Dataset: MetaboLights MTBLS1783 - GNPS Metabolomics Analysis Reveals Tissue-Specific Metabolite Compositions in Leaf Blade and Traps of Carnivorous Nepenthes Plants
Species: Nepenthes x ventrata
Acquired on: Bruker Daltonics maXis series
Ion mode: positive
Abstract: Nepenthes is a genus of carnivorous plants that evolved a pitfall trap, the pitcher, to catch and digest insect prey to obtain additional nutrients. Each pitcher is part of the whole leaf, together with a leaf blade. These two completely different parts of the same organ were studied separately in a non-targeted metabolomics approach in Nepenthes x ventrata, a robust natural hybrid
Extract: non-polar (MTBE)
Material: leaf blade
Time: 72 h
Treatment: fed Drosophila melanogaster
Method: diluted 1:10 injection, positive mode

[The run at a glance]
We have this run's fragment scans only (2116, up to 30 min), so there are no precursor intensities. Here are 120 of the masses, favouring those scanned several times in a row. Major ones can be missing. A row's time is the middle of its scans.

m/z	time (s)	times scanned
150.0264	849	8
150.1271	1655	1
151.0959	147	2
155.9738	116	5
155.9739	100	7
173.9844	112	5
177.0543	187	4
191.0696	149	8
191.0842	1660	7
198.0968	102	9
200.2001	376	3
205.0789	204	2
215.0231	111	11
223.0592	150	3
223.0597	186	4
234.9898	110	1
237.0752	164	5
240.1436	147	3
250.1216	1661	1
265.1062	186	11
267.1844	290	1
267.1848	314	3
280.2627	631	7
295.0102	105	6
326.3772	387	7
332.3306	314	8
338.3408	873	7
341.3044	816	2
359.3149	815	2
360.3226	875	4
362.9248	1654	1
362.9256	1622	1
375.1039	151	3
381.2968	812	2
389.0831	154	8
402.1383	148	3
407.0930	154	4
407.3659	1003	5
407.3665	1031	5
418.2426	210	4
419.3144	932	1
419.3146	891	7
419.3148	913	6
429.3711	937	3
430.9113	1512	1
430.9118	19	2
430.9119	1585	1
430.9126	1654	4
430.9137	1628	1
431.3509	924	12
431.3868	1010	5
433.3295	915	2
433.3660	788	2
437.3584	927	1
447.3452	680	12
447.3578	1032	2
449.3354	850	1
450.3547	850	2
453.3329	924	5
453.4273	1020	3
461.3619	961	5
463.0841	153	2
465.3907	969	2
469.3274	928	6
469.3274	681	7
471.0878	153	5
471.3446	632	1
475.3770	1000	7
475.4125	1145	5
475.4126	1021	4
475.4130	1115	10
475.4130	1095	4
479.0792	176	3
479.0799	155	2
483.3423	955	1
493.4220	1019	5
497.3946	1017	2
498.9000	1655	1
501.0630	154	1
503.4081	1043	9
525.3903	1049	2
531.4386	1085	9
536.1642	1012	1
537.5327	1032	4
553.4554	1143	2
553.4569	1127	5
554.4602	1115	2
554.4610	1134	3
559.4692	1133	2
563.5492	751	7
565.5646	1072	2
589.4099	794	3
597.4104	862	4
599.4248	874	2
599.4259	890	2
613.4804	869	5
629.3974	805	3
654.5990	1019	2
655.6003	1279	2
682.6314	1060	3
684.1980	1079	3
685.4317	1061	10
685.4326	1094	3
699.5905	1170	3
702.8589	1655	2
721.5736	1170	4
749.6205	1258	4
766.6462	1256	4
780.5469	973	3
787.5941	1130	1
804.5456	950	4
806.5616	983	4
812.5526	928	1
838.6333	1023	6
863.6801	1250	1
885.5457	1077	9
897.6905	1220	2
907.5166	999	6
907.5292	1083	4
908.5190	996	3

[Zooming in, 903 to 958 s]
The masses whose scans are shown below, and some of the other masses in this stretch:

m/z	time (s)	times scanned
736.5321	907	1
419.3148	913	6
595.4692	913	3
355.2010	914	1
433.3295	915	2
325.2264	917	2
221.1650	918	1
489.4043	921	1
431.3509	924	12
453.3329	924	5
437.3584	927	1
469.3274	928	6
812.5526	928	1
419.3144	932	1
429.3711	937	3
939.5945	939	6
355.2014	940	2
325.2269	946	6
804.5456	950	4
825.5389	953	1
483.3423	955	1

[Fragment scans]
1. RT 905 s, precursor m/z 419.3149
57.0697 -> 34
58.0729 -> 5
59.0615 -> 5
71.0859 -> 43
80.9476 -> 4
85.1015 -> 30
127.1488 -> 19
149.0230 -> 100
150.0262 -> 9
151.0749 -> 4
C26H43O4+; most likely C26H42O4 as [M+H]+. No structure assigned. (p = 0.95).
Peak formulas, by exact mass:
  57.0697: C4H9+
  71.0859: C5H11+
  85.1015: C6H13+
  127.1488: C9H19+
  149.0230: C8H5O3+

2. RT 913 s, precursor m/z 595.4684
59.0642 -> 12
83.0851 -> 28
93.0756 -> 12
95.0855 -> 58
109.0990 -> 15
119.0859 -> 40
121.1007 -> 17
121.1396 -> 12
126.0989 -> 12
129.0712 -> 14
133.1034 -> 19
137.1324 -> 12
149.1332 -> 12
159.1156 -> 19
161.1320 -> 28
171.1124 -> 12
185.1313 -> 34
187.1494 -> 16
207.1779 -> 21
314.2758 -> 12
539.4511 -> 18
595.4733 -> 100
Ion formula probably C39H63O4+. A better scan would help confirm this.

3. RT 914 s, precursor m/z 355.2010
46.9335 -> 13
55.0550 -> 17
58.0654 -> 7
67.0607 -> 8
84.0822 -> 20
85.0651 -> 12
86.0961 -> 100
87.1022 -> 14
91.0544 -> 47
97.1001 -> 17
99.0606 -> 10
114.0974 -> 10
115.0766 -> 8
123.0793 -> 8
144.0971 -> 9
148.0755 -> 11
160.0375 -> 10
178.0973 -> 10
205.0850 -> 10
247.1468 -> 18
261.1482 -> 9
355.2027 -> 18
Ion formula probably C21H27N2O3+. (p = 0.83).
Peak formulas, by exact mass:
  55.0550: C4H7+
  58.0654: C3H8N+
  85.0651: C5H9O+
  86.0961: C5H12N+
  91.0544: C7H7+
  97.1001: C7H13+
  123.0793: C8H11O+
  148.0755: C9H10NO+
  178.0973: C11H14O2+•
  205.0850: C12H13O3+
  247.1468: C19H19+
  261.1482: C16H21O3+
  355.2027: precursor

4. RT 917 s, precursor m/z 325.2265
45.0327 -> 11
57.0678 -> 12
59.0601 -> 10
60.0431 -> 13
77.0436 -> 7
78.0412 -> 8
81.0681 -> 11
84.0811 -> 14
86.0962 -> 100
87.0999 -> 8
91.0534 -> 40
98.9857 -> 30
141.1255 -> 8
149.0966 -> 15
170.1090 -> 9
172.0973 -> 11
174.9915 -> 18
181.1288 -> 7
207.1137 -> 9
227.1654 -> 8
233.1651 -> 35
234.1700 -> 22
[M]+ of C21H29N2O, probably Denatonium, CC[N+](CC)(CC(=O)Nc1c(C)cccc1C)Cc1ccccc1. (p = 0.85). Class: Carboxylic acids and derivatives.
Peak formulas, by exact mass:
  45.0327: C2H5O+
  59.0601: C2H7N2+
  60.0431: C2H6NO+
  84.0811: C5H10N+
  86.0962: C5H12N+
  91.0534: C7H7+ benzyl/tropylium
  149.0966: C10H13O+
  233.1651: C14H21N2O+
Structure candidates for C21H29N2O [M]+, most likely first:
  Denatonium, CC[N+](CC)(CC(=O)Nc1c(C)cccc1C)Cc1ccccc1 (85%)
  other (15%)

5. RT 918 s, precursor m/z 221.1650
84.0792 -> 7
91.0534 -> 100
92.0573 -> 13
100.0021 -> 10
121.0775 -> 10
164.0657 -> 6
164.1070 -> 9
Composition C13H21N2O+; not identified further. A better scan would help confirm this. (p = 0.96).
Peak formulas, by exact mass:
  91.0534: C7H7+
  164.1070: C10H14NO+

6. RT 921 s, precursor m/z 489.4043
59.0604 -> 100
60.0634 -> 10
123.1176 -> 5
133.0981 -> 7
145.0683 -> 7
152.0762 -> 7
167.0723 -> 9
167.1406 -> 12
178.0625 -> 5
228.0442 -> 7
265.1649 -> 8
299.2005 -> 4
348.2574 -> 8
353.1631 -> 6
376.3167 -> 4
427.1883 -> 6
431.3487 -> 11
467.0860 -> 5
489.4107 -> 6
Low-mass fragments fit 59.0604 C2H7N2+. Candidate ion formulas, none certain: C30H53N2O3+ 0.25.

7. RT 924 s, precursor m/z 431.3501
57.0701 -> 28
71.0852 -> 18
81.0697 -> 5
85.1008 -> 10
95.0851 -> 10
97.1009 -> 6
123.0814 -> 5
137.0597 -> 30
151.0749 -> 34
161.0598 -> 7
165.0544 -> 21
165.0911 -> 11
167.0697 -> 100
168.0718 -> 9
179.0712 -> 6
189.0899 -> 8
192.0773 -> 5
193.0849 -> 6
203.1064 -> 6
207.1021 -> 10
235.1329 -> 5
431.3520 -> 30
C28H47O3+; most likely C28H46O3 as [M+H]+. No structure assigned. (p = 0.74).
Peak formulas, by exact mass:
  57.0701: C4H9+
  71.0852: C5H11+
  81.0697: C6H9+
  85.1008: C6H13+
  95.0851: C7H11+
  97.1009: C7H13+
  123.0814: C8H11O+
  137.0597: C8H9O2+
  151.0749: C9H11O2+
  161.0598: C10H9O2+
  165.0544: C9H9O3+
  165.0911: C10H13O2+
  167.0697: C9H11O3+
  179.0712: C10H11O3+
  189.0899: C12H13O2+
  193.0849: C11H13O3+
  203.1064: C13H15O2+
  207.1021: C12H15O3+
  235.1329: C14H19O3+
  431.3520: precursor
Structure candidates for C28H46O3 [M+H]+, most likely first:
  CC(=CCC1=C(O)C(C)=C(C)C(=O)C1=O)CCCC(C)CCCC(C)CCCC(C)C (25%)
  CC1=C(C)C2=C(CCC(C)(CCCC(C)CCCC(C)CCCC(C)C)O2)C(=O)C1=O (19%)
  2-hexadecyl-2,7,8-trimethyl-3,4-dihydrochromene-5,6-dione, CCCCCCCCCCCCCCCCC1(C)CCC2=C(O1)C(C)=C(C)C(=O)C2=O (3%)
  other (53%)

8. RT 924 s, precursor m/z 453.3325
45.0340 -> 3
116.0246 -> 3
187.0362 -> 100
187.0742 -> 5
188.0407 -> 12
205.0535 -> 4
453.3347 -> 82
Comes out with scan 7, and the two masses fit one molecule, C28H46O3, as [M+H]+ there and [M+Na]+ here. The ion is then C28H46NaO3+.
Peak formulas, by exact mass:
  187.0362: C9H8NaO3+
  187.0742: C12H11O2+
  453.3347: precursor
Structure candidates for C28H46O3 [M+Na]+, most likely first:
  Cc1c(O)cc2c(c1C=O)OC(C)(CCCC(C)CCCC(C)CCCC(C)C)CC2 (11%)
  Cc1cc(O)c(C=O)c2c1OC(C)(CCCC(C)CCCC(C)CCCC(C)C)CC2 (10%)
  CC(=O)c1c(O)ccc2c1OC(C)(CCCC(C)CCCC(C)CCCC(C)C)CC2 (6%)
  CC(=O)c1cc2c(cc1O)OC(C)(CCCC(C)CCCC(C)CCCC(C)C)CC2 (4%)
  other (69%)

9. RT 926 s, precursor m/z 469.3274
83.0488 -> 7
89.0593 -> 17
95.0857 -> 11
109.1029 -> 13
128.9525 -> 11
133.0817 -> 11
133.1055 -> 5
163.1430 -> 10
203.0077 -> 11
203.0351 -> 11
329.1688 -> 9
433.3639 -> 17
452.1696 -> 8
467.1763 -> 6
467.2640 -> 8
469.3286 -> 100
Ion formula probably C28H46NaO4+. A better scan would help confirm this.

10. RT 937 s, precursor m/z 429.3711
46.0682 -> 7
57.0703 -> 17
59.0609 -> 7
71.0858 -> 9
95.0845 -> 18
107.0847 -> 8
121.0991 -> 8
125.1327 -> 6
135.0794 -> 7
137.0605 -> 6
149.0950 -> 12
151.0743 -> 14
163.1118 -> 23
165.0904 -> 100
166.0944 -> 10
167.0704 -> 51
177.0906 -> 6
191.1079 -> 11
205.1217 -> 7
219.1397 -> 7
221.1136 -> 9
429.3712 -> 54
Ion formula probably C29H49O2+. (p = 0.86).
Peak formulas, by exact mass:
  57.0703: C4H9+
  71.0858: C5H11+
  95.0845: C7H11+
  107.0847: C8H11+
  125.1327: C9H17+
  135.0794: C9H11O+
  137.0605: C8H9O2+
  149.0950: C10H13O+
  151.0743: C9H11O2+
  163.1118: C11H15O+
  165.0904: C10H13O2+
  177.0906: C11H13O2+
  191.1079: C12H15O2+
  205.1217: C13H17O2+
  429.3712: precursor
Structure candidates, most likely first:
  CC(C)=CCCC(C)CCCC(C)CCCC1(C)CCc2c(C)c(O)c(C)c(C)c2O1 as [M+H]+ (20%)
  Tocopherylquinone, CC1=C(C)C(=O)C(CCC(C)(O)CCCC(C)CCCC(C)CCCC(C)C)=C(C)C1=O as [M+H-H2O]+ (13%)
  other (67%)

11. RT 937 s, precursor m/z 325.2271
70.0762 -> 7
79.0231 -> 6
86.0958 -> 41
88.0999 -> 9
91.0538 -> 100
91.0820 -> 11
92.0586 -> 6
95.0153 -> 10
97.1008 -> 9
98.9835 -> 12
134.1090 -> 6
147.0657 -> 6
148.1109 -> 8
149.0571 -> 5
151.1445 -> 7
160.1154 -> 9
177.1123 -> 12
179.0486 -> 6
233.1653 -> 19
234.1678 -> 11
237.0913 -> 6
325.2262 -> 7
[M]+ of C21H29N2O, probably Denatonium, CC[N+](CC)(CC(=O)Nc1c(C)cccc1C)Cc1ccccc1. (p = 0.83). Class: Carboxylic acids and derivatives.
Peak formulas, by exact mass:
  86.0958: C5H12N+
  91.0538: C7H7+ benzyl/tropylium
  97.1008: C7H13+
  148.1109: C10H14N+
  233.1653: C14H21N2O+
  325.2262: precursor
Structure candidates for C21H29N2O [M]+, most likely first:
  Denatonium, CC[N+](CC)(CC(=O)Nc1c(C)cccc1C)Cc1ccccc1 (83%)
  other (17%)

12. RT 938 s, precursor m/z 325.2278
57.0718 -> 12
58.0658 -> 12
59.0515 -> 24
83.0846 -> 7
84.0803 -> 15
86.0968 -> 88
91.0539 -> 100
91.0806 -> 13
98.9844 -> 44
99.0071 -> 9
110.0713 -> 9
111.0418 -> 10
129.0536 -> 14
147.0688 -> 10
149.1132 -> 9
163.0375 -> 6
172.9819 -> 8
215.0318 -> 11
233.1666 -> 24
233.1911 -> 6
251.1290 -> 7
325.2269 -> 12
[M]+ of C21H29N2O, probably Denatonium, CC[N+](CC)(CC(=O)Nc1c(C)cccc1C)Cc1ccccc1. (p = 0.85).
Peak formulas, by exact mass:
  58.0658: C3H8N+
  83.0846: C6H11+
  84.0803: C5H10N+
  86.0968: C5H12N+
  91.0539: C7H7+ benzyl/tropylium
  233.1911: C16H25O+
  325.2269: precursor
Structure candidates for C21H29N2O [M]+, most likely first:
  Denatonium, CC[N+](CC)(CC(=O)Nc1c(C)cccc1C)Cc1ccccc1 (85%)
  other (15%)

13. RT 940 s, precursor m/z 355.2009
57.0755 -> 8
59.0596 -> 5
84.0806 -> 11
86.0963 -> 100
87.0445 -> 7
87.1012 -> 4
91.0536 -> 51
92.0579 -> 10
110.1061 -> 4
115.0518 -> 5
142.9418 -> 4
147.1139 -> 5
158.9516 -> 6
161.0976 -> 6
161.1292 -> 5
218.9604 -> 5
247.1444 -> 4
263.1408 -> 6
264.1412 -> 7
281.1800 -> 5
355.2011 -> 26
Composition C21H27N2O3+; not identified further. A better scan would help confirm this. (p = 0.95).
Peak formulas, by exact mass:
  59.0596: C2H7N2+
  84.0806: C5H10N+
  86.0963: C5H12N+
  87.0445: C4H7O2+
  91.0536: C7H7+
  161.1292: C7H17N2O2+
  247.1444: C14H19N2O2+
  263.1408: C19H19O+
  355.2011: precursor

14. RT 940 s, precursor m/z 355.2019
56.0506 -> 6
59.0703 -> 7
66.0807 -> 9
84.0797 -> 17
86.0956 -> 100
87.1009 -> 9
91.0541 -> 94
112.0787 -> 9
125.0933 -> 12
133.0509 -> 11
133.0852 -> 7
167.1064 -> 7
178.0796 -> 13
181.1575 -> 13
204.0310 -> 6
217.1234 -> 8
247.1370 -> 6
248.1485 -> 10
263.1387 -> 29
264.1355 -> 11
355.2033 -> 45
Ion formula probably C21H27N2O3+. A better scan would help confirm this. (p = 0.89).
Peak formulas, by exact mass:
  56.0506: C3H6N+
  84.0797: C5H10N+
  86.0956: C5H12N+
  91.0541: C7H7+
  133.0509: C8H7NO+•
  167.1064: C10H15O2+
  181.1575: C12H21O+
  217.1234: C14H17O2+
  263.1387: C14H19N2O3+
  355.2033: precursor

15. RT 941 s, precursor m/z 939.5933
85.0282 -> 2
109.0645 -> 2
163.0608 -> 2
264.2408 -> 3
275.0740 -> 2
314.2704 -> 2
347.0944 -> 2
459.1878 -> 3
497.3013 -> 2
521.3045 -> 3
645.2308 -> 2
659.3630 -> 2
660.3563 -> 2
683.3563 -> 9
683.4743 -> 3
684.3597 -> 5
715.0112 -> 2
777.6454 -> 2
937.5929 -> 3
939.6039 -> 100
Probably PI 42:6, C51H87O13P, as [M+H]+. A better scan would help confirm this. (p = 0.73).
Peak formulas, by exact mass:
  85.0282: C4H5O2+
  109.0645: C7H9O+
  163.0608: C6H11O5+
  275.0740: C11H15O8+
  347.0944: C14H19O10+
  683.3563: C35H56O11P+
  684.3597: C35H57O11P+•
  939.6039: precursor

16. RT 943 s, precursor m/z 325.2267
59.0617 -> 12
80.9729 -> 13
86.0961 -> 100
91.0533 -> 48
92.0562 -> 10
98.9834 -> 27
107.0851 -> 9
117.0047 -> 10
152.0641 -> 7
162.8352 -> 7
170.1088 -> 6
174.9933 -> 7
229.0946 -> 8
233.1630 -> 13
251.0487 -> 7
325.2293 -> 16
[M]+ of C21H29N2O, probably Denatonium, CC[N+](CC)(CC(=O)Nc1c(C)cccc1C)Cc1ccccc1. (p = 0.86). Class: Carboxylic acids and derivatives.
Peak formulas, by exact mass:
  86.0961: C5H12N+
  91.0533: C7H7+ benzyl/tropylium
  107.0851: C8H11+ from *c1c(C)cccc1C
  233.1630: C14H21N2O+
  325.2293: precursor
Structure candidates for C21H29N2O [M]+, most likely first:
  Denatonium, CC[N+](CC)(CC(=O)Nc1c(C)cccc1C)Cc1ccccc1 (86%)
  other (14%)

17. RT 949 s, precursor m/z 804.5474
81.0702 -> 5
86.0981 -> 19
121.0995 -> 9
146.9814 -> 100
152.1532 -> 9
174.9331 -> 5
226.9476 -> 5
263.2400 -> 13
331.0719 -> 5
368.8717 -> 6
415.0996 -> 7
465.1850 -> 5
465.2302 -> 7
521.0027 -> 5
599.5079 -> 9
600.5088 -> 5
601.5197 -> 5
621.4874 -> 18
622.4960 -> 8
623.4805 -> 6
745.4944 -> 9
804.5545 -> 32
C44H80NNaO8P+; most likely C44H80NO8P as [M+Na]+. No structure assigned. (p = 0.79).
Peak formulas, by exact mass:
  81.0702: C6H9+
  146.9814: C2H5NaO4P+
  804.5545: precursor

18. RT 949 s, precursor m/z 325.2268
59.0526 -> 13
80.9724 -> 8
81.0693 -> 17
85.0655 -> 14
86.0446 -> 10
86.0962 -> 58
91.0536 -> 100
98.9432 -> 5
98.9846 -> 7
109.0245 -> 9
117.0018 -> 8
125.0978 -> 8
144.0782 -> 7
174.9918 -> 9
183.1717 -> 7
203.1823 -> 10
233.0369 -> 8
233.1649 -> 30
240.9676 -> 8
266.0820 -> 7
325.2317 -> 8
[M]+ of C21H29N2O, probably Denatonium, CC[N+](CC)(CC(=O)Nc1c(C)cccc1C)Cc1ccccc1. (p = 0.83). Class: Carboxylic acids and derivatives.
Peak formulas, by exact mass:
  81.0693: C6H9+
  85.0655: C5H9O+
  86.0962: C5H12N+
  91.0536: C7H7+ benzyl/tropylium
  233.1649: C14H21N2O+
Structure candidates for C21H29N2O [M]+, most likely first:
  Denatonium, CC[N+](CC)(CC(=O)Nc1c(C)cccc1C)Cc1ccccc1 (83%)
  other (17%)

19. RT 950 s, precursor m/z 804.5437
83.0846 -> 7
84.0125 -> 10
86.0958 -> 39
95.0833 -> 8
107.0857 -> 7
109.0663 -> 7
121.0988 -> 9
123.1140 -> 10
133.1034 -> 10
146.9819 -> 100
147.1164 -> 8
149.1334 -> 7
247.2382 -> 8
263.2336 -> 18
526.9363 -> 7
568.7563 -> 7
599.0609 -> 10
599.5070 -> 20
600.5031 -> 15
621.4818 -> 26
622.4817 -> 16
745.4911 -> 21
Probably PC 36:4, C44H80NO8P, as [M+Na]+. A better scan would help confirm this. (p = 0.87).
Peak formulas, by exact mass:
  83.0846: C6H11+
  86.0958: C5H12N+
  107.0857: C8H11+
  146.9819: C2H5NaO4P+
  147.1164: C11H15+
  149.1334: C11H17+
  263.2336: C16H32NaO+

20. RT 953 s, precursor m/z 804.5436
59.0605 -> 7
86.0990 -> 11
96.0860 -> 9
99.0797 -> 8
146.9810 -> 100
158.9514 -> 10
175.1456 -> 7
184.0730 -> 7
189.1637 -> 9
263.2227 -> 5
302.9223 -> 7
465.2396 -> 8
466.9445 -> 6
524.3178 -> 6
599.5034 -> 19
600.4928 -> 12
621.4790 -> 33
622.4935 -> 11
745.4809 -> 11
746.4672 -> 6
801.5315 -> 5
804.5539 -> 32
Probably PC 36:4, C44H80NO8P, as [M+Na]+. A better scan would help confirm this. (p = 0.80).
Peak formulas, by exact mass:
  99.0797: C6H11O+
  146.9810: C2H5NaO4P+
  189.1637: C14H21+
  263.2227: C14H31O4+
  745.4809: C41H71NaO8P+
  746.4672: C40H70NNaO8P+
  804.5539: precursor

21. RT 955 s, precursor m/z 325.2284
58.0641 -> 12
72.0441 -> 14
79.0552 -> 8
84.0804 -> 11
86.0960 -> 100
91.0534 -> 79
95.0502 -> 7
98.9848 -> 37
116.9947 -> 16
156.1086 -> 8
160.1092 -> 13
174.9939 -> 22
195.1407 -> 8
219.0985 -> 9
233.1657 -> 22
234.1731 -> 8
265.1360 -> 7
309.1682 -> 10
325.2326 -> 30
[M]+ of C21H29N2O, probably Denatonium, CC[N+](CC)(CC(=O)Nc1c(C)cccc1C)Cc1ccccc1. (p = 0.86). Class: Carboxylic acids and derivatives.
Peak formulas, by exact mass:
  58.0641: C3H8N+
  72.0441: C3H6NO+
  79.0552: C6H7+ from *c1ccccc1
  84.0804: C5H10N+
  86.0960: C5H12N+
  91.0534: C7H7+ benzyl/tropylium
  95.0502: C6H7O+
  233.1657: C14H21N2O+
Structure candidates for C21H29N2O [M]+, most likely first:
  Denatonium, CC[N+](CC)(CC(=O)Nc1c(C)cccc1C)Cc1ccccc1 (86%)
  other (14%)

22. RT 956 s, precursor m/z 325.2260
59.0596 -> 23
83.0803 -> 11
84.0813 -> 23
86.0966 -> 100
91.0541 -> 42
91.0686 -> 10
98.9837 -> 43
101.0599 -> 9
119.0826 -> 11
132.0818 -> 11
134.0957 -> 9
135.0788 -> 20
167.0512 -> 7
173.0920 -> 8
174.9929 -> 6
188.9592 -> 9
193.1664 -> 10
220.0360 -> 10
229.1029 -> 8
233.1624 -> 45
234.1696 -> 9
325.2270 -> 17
Composition C21H29N2O+; not identified further. A better scan would help confirm this. (p = 0.96).
Peak formulas, by exact mass:
  59.0596: C2H7N2+
  84.0813: C5H10N+
  86.0966: C5H12N+
  91.0541: C7H7+
  132.0818: C9H10N+
  134.0957: C9H12N+
  325.2270: precursor

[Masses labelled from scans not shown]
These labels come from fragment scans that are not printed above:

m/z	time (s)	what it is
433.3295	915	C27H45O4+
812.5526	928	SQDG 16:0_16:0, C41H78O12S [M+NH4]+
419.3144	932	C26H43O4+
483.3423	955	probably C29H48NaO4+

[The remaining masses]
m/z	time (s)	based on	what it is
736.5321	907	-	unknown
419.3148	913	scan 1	probably C26H42O4 [M+H]+
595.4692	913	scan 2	tentatively C39H63O4+
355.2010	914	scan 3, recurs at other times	tentatively C21H27N2O3+ (perhaps background, or a peak's tail)
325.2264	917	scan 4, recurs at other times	likely Denatonium, C21H29N2O [M]+, usually a lab contaminant (perhaps background, or a peak's tail)
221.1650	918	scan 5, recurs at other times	probably C13H21N2O+ (perhaps background, or a peak's tail)
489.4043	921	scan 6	unknown
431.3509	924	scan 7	probably C28H46O3 [M+H]+
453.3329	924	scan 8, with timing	probably [M+Na]+ of the molecule that gives 431.3509 (C28H46O3)
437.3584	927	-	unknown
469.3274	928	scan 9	tentatively C28H46NaO4+
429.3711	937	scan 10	tentatively C29H49O2+
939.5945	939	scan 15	likely PI 42:6, C51H87O13P [M+H]+
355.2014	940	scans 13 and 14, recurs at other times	probably C21H27N2O3+ (perhaps background, or a peak's tail)
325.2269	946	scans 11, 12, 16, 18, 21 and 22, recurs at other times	likely Denatonium, C21H29N2O [M]+, usually a lab contaminant (perhaps background, or a peak's tail)
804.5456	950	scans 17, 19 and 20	likely PC 36:4, C44H80NO8P [M+Na]+
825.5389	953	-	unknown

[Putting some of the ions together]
- At 924 s, 2 masses probably come from one molecule, C28H46O3: 431.3509 [M+H]+ and 453.3329 [M+Na]+.